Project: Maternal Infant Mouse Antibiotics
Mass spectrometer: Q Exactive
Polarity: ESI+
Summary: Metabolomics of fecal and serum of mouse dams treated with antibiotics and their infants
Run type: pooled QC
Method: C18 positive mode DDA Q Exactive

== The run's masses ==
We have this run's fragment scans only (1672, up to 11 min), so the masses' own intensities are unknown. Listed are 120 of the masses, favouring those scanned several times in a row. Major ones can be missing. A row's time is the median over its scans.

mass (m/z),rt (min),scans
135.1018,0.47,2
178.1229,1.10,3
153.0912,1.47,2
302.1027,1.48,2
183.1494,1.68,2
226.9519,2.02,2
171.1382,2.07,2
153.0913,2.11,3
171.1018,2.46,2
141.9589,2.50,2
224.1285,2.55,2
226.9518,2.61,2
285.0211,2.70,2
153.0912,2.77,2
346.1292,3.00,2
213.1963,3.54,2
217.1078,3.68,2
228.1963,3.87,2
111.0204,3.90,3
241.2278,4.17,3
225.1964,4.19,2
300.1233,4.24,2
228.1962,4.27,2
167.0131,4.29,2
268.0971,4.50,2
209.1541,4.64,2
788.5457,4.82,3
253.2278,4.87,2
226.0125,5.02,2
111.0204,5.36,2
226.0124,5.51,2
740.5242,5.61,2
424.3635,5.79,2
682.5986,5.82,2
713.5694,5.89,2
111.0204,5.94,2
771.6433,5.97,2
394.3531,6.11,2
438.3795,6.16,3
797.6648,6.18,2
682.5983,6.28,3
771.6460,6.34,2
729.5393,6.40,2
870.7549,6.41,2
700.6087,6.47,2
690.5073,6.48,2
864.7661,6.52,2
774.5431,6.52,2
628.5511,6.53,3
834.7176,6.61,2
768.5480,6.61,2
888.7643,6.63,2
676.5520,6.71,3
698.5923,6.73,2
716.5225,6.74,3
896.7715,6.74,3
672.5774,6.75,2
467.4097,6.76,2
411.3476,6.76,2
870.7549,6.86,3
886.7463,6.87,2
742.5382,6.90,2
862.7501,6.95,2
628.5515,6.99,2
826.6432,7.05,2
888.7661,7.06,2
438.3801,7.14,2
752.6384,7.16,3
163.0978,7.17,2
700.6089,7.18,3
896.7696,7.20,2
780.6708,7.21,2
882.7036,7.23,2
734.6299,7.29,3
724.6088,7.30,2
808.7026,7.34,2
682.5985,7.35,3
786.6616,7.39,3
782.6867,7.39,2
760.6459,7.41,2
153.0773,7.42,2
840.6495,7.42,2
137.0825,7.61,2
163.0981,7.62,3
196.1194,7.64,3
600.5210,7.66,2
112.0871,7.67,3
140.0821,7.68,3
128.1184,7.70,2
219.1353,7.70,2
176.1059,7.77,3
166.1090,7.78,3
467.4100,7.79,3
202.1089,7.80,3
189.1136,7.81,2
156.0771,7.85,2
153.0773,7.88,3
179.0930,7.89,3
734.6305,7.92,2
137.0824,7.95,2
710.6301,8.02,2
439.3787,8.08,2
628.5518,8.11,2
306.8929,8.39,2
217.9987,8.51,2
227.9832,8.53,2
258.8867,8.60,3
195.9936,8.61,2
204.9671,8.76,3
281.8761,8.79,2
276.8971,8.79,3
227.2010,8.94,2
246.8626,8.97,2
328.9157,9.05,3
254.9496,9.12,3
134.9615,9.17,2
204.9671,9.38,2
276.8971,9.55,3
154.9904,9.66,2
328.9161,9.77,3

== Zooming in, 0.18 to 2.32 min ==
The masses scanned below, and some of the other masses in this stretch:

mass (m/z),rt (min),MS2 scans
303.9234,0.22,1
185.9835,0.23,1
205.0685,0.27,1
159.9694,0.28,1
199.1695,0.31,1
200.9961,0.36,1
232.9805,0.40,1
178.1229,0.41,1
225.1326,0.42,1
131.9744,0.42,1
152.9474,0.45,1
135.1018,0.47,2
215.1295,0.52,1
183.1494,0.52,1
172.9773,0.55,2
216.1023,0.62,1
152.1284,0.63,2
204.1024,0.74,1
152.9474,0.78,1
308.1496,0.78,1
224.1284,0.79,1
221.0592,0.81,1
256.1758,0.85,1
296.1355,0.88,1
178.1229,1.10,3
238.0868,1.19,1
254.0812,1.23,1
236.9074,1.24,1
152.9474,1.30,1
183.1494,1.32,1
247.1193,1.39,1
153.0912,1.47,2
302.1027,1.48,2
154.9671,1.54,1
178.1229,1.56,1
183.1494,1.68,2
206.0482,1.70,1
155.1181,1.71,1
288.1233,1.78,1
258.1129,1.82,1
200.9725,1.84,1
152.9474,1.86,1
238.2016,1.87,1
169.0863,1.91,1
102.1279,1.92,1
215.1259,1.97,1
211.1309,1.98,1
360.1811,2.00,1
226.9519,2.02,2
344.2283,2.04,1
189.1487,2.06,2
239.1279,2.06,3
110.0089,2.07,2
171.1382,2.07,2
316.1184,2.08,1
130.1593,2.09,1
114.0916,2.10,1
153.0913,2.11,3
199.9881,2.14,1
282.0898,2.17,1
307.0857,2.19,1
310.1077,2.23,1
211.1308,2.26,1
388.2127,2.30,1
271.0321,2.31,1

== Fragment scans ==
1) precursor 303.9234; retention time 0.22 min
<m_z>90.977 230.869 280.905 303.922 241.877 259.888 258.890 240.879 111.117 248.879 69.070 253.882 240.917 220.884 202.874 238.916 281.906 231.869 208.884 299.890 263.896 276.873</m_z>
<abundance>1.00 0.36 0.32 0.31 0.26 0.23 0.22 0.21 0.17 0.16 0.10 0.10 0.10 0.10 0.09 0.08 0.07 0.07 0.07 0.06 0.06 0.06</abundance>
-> Likely inorganic or metal-containing ion. Estimated probability 0.80.

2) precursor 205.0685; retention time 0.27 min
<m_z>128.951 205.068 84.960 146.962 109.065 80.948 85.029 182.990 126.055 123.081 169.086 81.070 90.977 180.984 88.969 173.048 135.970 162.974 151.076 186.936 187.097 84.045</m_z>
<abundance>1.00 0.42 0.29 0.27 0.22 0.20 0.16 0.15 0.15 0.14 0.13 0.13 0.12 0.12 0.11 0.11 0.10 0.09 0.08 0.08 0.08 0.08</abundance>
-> Small ions: 126.055 C6H8NO2+, 84.045 C4H6NO+, 81.070 C6H9+. No confident formula. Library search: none.

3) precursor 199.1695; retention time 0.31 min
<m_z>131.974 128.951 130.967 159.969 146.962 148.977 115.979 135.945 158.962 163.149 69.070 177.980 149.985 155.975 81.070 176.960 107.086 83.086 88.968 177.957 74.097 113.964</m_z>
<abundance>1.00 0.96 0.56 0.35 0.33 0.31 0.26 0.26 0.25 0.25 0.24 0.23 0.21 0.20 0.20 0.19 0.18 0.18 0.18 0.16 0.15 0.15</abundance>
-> Ion formula probably C12H23O2+. Some main peaks are unassigned, so the spectrum may be mixed.

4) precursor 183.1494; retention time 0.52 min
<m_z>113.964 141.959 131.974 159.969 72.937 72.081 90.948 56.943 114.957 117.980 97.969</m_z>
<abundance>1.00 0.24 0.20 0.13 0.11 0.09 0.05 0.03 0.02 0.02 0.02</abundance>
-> Likely inorganic or metal-containing ion. Estimated probability 0.80.

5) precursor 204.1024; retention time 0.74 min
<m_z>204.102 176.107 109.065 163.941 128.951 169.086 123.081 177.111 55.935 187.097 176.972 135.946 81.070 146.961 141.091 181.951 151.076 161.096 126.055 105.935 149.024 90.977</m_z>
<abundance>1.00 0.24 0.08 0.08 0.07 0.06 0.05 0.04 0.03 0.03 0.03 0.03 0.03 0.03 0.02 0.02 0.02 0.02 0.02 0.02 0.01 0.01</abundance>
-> Ion formula probably C12H14NO2+. Estimated probability 0.67.
Assigned peaks: 81.070 C6H9+ loss of C6H5NO2 | 109.065 C7H9O+ loss of C5H5NO | 123.081 C8H11O+ loss of C4H3NO | 126.055 C6H8NO2+ loss of C6H6 | 151.076 C9H11O2+ loss of C3H3N | 161.096 C11H13O+ loss of HNCO | 176.107 C11H14NO+ loss of CO | 204.102 C12H14NO2+ precursor

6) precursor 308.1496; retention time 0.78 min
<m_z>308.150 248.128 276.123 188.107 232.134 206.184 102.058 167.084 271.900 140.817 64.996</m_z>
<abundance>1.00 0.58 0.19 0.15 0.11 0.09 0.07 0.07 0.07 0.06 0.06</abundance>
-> Ion formula probably C16H22NO5+. Estimated probability 0.74.
Chance of each structure for C16H21NO5 [M+H]+: COC(=O)C1=CC=CN(C)C(C(=O)C(C)(C)C)=C1C(=O)OC: 0.26 | not listed: 0.74
Assigned peaks: 188.107 C12H14NO+ loss of C4H8O4 | 232.134 C14H18NO2+ loss of C2H4O3 | 248.128 C14H18NO3+ loss of C2H4O2 | 276.123 C15H18NO4+ loss of CH4O | 308.150 C16H22NO5+ precursor

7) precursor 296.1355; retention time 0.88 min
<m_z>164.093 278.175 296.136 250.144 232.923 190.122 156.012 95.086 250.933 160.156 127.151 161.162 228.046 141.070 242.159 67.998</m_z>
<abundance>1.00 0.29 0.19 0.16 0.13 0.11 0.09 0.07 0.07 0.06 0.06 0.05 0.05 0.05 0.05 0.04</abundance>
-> Likely formula C12H17N5O4 ([M+H]+, ion C12H18N5O4+). This scan alone may not settle the call. Estimated probability 0.91.
Chance of each structure for C12H17N5O4 [M+H]+: n6-ethyladenosine, CCNc1ncnc2c1ncn2C1OC(CO)C(O)C1O: 0.29 | N6,N6-Dimethyladenosine, CN(C)c1ncnc2c1ncn2C1OC(CO)C(O)C1O: 0.06 | not listed: 0.65
Assigned peaks: 95.086 C7H11+ | 164.093 C7H10N5+ loss of C5H8O4 | 190.122 C10H14N4+• | 296.136 C12H18N5O4+ precursor

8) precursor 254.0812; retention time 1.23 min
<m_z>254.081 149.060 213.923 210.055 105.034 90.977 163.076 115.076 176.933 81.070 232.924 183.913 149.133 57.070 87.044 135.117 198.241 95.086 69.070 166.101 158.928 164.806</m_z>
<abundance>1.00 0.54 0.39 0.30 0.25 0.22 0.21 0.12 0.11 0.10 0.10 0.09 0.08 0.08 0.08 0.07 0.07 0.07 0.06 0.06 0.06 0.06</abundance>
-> Ion formula probably C15H12NO3+. This scan alone may not settle the call.

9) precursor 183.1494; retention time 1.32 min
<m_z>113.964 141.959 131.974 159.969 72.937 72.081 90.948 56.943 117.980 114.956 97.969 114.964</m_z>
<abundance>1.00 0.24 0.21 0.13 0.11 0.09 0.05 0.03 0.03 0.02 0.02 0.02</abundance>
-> Likely inorganic or metal-containing ion. Estimated probability 0.80.

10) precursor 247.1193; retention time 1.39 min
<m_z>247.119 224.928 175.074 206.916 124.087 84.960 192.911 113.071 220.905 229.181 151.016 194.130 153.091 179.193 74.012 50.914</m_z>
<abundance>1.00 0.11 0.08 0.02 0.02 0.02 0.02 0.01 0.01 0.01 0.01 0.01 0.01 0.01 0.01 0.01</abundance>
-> Small ions: 124.087 C6H10N3+, 113.071 C5H9N2O+. No confident formula. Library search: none.

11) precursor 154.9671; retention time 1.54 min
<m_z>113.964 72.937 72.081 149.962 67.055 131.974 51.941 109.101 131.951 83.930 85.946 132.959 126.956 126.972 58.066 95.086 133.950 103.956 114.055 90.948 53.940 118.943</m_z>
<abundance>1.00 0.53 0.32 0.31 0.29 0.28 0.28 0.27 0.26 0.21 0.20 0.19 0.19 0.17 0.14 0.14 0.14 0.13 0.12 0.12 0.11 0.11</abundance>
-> Likely inorganic or metal-containing ion. Estimated probability 0.80.

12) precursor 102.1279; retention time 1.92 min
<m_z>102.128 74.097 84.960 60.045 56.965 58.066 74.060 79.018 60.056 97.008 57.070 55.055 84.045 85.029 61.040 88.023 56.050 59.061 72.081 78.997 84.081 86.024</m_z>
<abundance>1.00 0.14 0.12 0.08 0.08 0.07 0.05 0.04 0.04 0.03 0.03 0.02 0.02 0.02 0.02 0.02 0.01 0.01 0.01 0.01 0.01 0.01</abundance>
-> Likely formula C6H15N ([M+H]+, ion C6H16N+).

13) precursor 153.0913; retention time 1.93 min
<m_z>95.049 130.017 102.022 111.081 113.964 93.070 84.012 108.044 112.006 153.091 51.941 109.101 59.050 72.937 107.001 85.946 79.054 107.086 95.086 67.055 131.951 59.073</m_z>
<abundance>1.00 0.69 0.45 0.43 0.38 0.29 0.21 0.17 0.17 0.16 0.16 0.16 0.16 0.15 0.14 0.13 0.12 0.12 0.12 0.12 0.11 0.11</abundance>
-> Likely formula C9H12O2 ([M+H]+, ion C9H13O2+). Some main peaks are unassigned, so the spectrum may be mixed.

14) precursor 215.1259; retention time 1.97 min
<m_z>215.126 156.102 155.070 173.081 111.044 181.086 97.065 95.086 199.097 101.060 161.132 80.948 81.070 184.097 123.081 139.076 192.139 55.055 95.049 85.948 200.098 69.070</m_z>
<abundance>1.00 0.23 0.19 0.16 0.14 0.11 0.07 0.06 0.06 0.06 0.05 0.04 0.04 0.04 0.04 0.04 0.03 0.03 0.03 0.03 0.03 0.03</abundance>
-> Composition C9H20NaO4+; not identified further. Another ion of the same compound would help confirm this.

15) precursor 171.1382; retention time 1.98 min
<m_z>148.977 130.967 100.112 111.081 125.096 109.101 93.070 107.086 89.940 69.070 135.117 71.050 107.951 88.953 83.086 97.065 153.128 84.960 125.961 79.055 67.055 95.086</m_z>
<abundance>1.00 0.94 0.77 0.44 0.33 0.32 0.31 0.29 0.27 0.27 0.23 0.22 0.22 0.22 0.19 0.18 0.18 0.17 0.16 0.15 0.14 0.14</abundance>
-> Likely formula C10H18O2 ([M+H]+, ion C10H19O2+). Some main peaks are unassigned, so the spectrum may be mixed.

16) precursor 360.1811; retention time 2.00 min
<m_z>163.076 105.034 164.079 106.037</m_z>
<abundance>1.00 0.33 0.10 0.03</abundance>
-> [M+NH4]+ of C20H22O5; best candidate, uncertain: Di(propylene glycol) dibenzoate, CC(COCC(C)OC(=O)c1ccccc1)OC(=O)c1ccccc1. Estimated probability 0.63.
Chance of each structure for C20H22O5 [M+NH4]+: Di(propylene glycol) dibenzoate, CC(COCC(C)OC(=O)c1ccccc1)OC(=O)c1ccccc1: 0.63 | 2-(2-benzoyloxypropoxy)propyl benzoate, CC(COC(=O)c1ccccc1)OCC(C)OC(=O)c1ccccc1: 0.14 | 2-(1-benzoyloxypropan-2-yloxy)propyl benzoate, CC(COC(=O)c1ccccc1)OC(C)COC(=O)c1ccccc1: 0.06 | 3-(3-benzoyloxypropoxy)propyl benzoate, O=C(OCCCOCCCOC(=O)c1ccccc1)c1ccccc1: 0.04 | not listed: 0.13
Assigned peaks: 105.034 C7H5O+ | 163.076 C10H11O2+ loss of C10H15NO3

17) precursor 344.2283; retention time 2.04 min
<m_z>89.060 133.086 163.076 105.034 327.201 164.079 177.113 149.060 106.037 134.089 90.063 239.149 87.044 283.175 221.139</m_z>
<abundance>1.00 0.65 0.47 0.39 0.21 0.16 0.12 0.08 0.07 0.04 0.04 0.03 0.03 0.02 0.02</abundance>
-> Likely heptaethylene glycol, OCCOCCOCCOCCOCCOCCOCCO (C14H30O8, [M+NH4]+). Estimated probability 0.88.
Chance of each structure for C14H30O8 [M+NH4]+: heptaethylene glycol, OCCOCCOCCOCCOCCOCCOCCO: 0.88 | not listed: 0.12
Assigned peaks: 89.060 C4H9O2+ | 105.034 C7H5O+ | 133.086 C6H13O3+ | 149.060 C9H9O2+ | 163.076 C10H11O2+ | 177.113 C8H17O4+ | 327.201 C14H31O8+ loss of NH3

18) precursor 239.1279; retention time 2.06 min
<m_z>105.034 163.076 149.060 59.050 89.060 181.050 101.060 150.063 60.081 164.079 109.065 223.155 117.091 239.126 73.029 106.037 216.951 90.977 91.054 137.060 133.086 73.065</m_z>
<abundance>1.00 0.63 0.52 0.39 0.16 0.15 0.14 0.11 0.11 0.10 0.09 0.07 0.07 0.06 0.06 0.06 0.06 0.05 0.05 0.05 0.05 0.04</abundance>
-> Ion formula probably C13H19O4+. Estimated probability 0.71.
Assigned peaks: 59.050 C3H7O+ loss of C10H12O3 | 73.029 C3H5O2+ loss of C10H14O2 | 73.065 C4H9O+ loss of C9H10O3 | 89.060 C4H9O2+ loss of C9H10O2 | 91.054 C7H7+ loss of C6H12O4 | 101.060 C5H9O2+ loss of C8H10O2 | 105.034 C7H5O+ loss of C6H14O3 | 109.065 C7H9O+ loss of C6H10O3 | 117.091 C6H13O2+ loss of C7H6O2 | 133.086 C6H13O3+ loss of C7H6O | 137.060 C8H9O2+ loss of C5H10O2 | 149.060 C9H9O2+ loss of C4H10O2 | 163.076 C10H11O2+ loss of C3H8O2 | 181.050 C9H9O4+ loss of C4H10 | 239.126 C13H19O4+ precursor

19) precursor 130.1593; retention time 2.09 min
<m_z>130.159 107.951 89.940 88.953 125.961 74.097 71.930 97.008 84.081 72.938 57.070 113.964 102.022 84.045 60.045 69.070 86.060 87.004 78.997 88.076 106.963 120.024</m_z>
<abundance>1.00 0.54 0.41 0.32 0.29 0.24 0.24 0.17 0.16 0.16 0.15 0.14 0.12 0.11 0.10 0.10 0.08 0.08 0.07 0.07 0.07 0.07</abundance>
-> Ion formula probably C8H20N+. This scan alone may not settle the call. Some main peaks are unassigned, so the spectrum may be mixed.

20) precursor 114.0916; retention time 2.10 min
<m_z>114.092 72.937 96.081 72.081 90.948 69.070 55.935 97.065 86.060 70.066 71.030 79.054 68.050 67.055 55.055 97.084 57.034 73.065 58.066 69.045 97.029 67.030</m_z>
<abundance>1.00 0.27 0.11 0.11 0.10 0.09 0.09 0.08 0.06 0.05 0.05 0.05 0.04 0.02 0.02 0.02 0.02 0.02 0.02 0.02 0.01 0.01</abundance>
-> Likely formula C6H11NO ([M+H]+, ion C6H12NO+). Estimated probability 0.79.
Chance of each structure for C6H11NO [M+H]+: Caprolactam, OC1=NCCCCC1: 0.26 | 3-iminohexan-2-one, CCCC(=N)C(C)=O: 0.05 | not listed: 0.69
Assigned peaks: 55.055 C4H7+ loss of C2H5NO | 57.034 C3H5O+ loss of C3H7N | 58.066 C3H8N+ loss of C3H4O | 67.055 C5H7+ loss of CH5NO | 68.050 C4H6N+ loss of C2H6O | 69.070 C5H9+ loss of CH3NO | 70.066 C4H8N+ loss of C2H4O | 72.081 C4H10N+ loss of C2H2O | 73.065 C4H9O+ loss of C2H3N | 79.054 C6H7+ loss of H2O + NH3 | 86.060 C4H8NO+ loss of C2H4 | 96.081 C6H10N+ loss of H2O | 97.065 C6H9O+ loss of NH3 | 114.092 C6H12NO+ precursor

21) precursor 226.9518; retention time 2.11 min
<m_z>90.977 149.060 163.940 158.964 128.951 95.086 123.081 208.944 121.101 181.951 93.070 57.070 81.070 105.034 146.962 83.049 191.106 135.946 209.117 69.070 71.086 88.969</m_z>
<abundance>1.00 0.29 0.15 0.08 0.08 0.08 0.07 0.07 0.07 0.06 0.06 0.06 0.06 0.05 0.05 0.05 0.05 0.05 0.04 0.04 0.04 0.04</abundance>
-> Likely salt cluster ion. Estimated probability 0.80.

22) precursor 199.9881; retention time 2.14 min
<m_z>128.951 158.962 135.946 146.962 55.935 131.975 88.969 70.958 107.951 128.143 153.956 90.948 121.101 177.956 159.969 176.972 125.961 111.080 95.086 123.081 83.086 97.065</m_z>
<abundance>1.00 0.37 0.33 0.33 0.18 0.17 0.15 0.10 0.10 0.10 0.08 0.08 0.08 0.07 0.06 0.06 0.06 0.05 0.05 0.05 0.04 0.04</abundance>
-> Likely inorganic or metal-containing ion. Estimated probability 0.80.

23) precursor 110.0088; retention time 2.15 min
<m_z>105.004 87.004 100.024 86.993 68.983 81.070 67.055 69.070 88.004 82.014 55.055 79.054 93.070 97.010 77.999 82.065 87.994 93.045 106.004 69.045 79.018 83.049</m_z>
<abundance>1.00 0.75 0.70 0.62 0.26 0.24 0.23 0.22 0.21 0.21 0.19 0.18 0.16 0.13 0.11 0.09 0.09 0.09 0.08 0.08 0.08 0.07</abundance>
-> Probably not a sample metabolite as such: magnesium adduct ion, MgC3H4NO2+. Estimated probability 0.96.

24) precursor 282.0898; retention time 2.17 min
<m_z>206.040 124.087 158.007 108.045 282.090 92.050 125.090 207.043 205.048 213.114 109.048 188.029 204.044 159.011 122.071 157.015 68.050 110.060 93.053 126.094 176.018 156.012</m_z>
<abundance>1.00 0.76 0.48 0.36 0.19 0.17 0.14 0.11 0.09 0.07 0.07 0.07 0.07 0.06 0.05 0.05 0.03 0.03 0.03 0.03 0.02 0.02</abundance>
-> Small ions: 124.087 C6H10N3+, 122.071 C6H8N3+, 108.045 C6H6NO+, 92.050 C6H6N+. No confident formula. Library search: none.

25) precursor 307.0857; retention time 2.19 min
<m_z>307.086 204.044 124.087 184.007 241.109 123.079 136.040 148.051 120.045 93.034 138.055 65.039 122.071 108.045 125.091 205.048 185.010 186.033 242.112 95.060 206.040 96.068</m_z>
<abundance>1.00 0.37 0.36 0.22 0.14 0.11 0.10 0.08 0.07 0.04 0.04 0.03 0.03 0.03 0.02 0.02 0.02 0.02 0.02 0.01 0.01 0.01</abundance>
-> Likely Cc1cc(C)nc(NS(=O)(=O)c2ccc(NC=O)cc2)n1 (C13H14N4O3S, [M+H]+). Estimated probability 0.73. Likely class: Benzene and substituted derivatives.
Chance of each structure for C13H14N4O3S [M+H]+: Cc1cc(C)nc(NS(=O)(=O)c2ccc(NC=O)cc2)n1: 0.73 | not listed: 0.27
Assigned peaks: 65.039 C5H5+ | 93.034 C6H5O+ | 108.045 C6H6NO+ loss of C7H9N3O2S | 120.045 C7H6NO+ loss of C6H9N3O2S | 122.071 C6H8N3+ loss of C7H7NO3S | 123.079 C6H9N3+• | 124.087 C6H10N3+ loss of C7H5NO3S | 136.040 C7H6NO2+ loss of C6H9N3OS | 138.055 C7H8NO2+ loss of C6H7N3OS | 148.051 C7H6N3O+ loss of C6H9NO2S | 184.007 C7H6NO3S+ loss of C6H9N3 | 186.033 C6H8N3O2S+ loss of C7H7NO | 204.044 C6H10N3O3S+ loss of C7H5N | 241.109 C13H13N4O+ loss of H2O2S | 307.086 C13H15N4O3S+ precursor

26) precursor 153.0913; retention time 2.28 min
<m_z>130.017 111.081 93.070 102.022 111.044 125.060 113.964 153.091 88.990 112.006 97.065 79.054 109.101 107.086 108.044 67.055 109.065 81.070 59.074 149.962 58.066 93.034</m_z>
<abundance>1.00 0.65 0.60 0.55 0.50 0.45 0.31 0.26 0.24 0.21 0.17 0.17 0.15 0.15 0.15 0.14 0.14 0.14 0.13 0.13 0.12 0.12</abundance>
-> Likely formula C9H12O2 ([M+H]+, ion C9H13O2+). Estimated probability 0.77.
Assigned peaks: 67.055 C5H7+ loss of C4H6O2 | 79.054 C6H7+ loss of C3H6O2 | 81.070 C6H9+ loss of C3H4O2 | 93.034 C6H5O+ loss of C3H8O | 93.070 C7H9+ loss of C2H4O2 | 97.065 C6H9O+ loss of C3H4O | 107.086 C8H11+ loss of CH2O2 | 109.065 C7H9O+ loss of C2H4O | 109.101 C8H13+ loss of CO2 | 111.044 C6H7O2+ loss of C3H6 | 111.081 C7H11O+ loss of C2H2O | 125.060 C7H9O2+ loss of C2H4 | 153.091 C9H13O2+ precursor

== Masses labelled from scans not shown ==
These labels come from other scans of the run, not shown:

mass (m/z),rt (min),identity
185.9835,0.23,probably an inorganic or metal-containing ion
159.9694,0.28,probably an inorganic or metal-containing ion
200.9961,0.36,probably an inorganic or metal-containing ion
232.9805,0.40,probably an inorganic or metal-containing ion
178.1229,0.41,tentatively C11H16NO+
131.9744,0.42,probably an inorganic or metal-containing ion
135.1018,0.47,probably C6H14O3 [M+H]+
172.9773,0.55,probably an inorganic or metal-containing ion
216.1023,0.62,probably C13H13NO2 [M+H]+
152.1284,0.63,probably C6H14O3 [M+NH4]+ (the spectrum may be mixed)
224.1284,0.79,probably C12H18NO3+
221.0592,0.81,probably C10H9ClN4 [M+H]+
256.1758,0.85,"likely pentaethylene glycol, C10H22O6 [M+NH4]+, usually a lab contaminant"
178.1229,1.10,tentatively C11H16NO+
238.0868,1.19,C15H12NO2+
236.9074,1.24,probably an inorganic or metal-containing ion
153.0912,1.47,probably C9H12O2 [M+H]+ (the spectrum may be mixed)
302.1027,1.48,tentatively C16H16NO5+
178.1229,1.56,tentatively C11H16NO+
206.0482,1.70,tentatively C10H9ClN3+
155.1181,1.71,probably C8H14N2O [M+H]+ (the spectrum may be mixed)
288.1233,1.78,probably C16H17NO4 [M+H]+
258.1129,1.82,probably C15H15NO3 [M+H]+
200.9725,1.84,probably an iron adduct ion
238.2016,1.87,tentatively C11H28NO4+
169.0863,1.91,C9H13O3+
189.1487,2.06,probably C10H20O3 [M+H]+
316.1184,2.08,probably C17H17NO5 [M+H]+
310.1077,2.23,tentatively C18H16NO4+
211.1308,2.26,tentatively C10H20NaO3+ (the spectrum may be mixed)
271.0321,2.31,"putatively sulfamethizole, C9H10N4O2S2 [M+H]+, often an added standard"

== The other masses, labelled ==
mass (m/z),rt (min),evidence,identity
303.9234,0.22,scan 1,probably an inorganic or metal-containing ion
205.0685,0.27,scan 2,unassigned
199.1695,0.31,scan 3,tentatively C12H23O2+ (the spectrum may be mixed)
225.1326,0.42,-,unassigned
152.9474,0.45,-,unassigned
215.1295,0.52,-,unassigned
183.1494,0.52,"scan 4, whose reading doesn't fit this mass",unassigned
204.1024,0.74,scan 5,tentatively C12H14NO2+
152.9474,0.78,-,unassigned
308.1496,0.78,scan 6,tentatively C16H22NO5+
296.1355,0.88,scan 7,probably C12H17N5O4 [M+H]+
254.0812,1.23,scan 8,tentatively C15H12NO3+
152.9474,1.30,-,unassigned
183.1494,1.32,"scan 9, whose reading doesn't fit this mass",unassigned
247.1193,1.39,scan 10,unassigned
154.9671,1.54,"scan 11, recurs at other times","probably an inorganic or metal-containing ion (perhaps background, or a peak's tail)"
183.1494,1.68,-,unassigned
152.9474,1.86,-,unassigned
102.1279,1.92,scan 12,probably C6H15N [M+H]+
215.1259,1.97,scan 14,probably C9H20NaO4+
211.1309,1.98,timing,probably [M+Na]+ of the molecule that gives 189.1487 (C10H20O3)
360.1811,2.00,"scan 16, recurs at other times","tentatively Di(propylene glycol) dibenzoate, C20H22O5 [M+NH4]+, usually a lab contaminant (perhaps background, or a peak's tail)"
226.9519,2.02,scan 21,probably a salt cluster ion
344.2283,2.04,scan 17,"likely heptaethylene glycol, C14H30O8 [M+NH4]+, usually a lab contaminant"
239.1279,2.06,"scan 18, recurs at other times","tentatively C13H19O4+ (perhaps background, or a peak's tail)"
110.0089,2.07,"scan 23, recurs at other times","probably a magnesium adduct ion (perhaps background, or a peak's tail)"
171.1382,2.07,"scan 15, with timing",probably [M+H-H2O]+ of the molecule that gives 189.1487 (C10H20O3)
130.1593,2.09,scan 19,tentatively C8H20N+ (the spectrum may be mixed)
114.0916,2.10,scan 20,probably C6H11NO [M+H]+
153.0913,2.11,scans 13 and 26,probably C9H12O2 [M+H]+ (the spectrum may be mixed)
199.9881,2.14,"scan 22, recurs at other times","probably an inorganic or metal-containing ion (perhaps background, or a peak's tail)"
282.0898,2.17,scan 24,unassigned
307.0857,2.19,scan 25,"likely Cc1cc(C)nc(NS(=O)(=O)c2ccc(NC=O)cc2)n1, C13H14N4O3S [M+H]+"
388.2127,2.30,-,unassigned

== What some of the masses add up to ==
- At 2.06 min, 3 masses probably come from one molecule, C10H20O3: 189.1487 [M+H]+, 211.1309 [M+Na]+ and 171.1382 [M+H-H2O]+.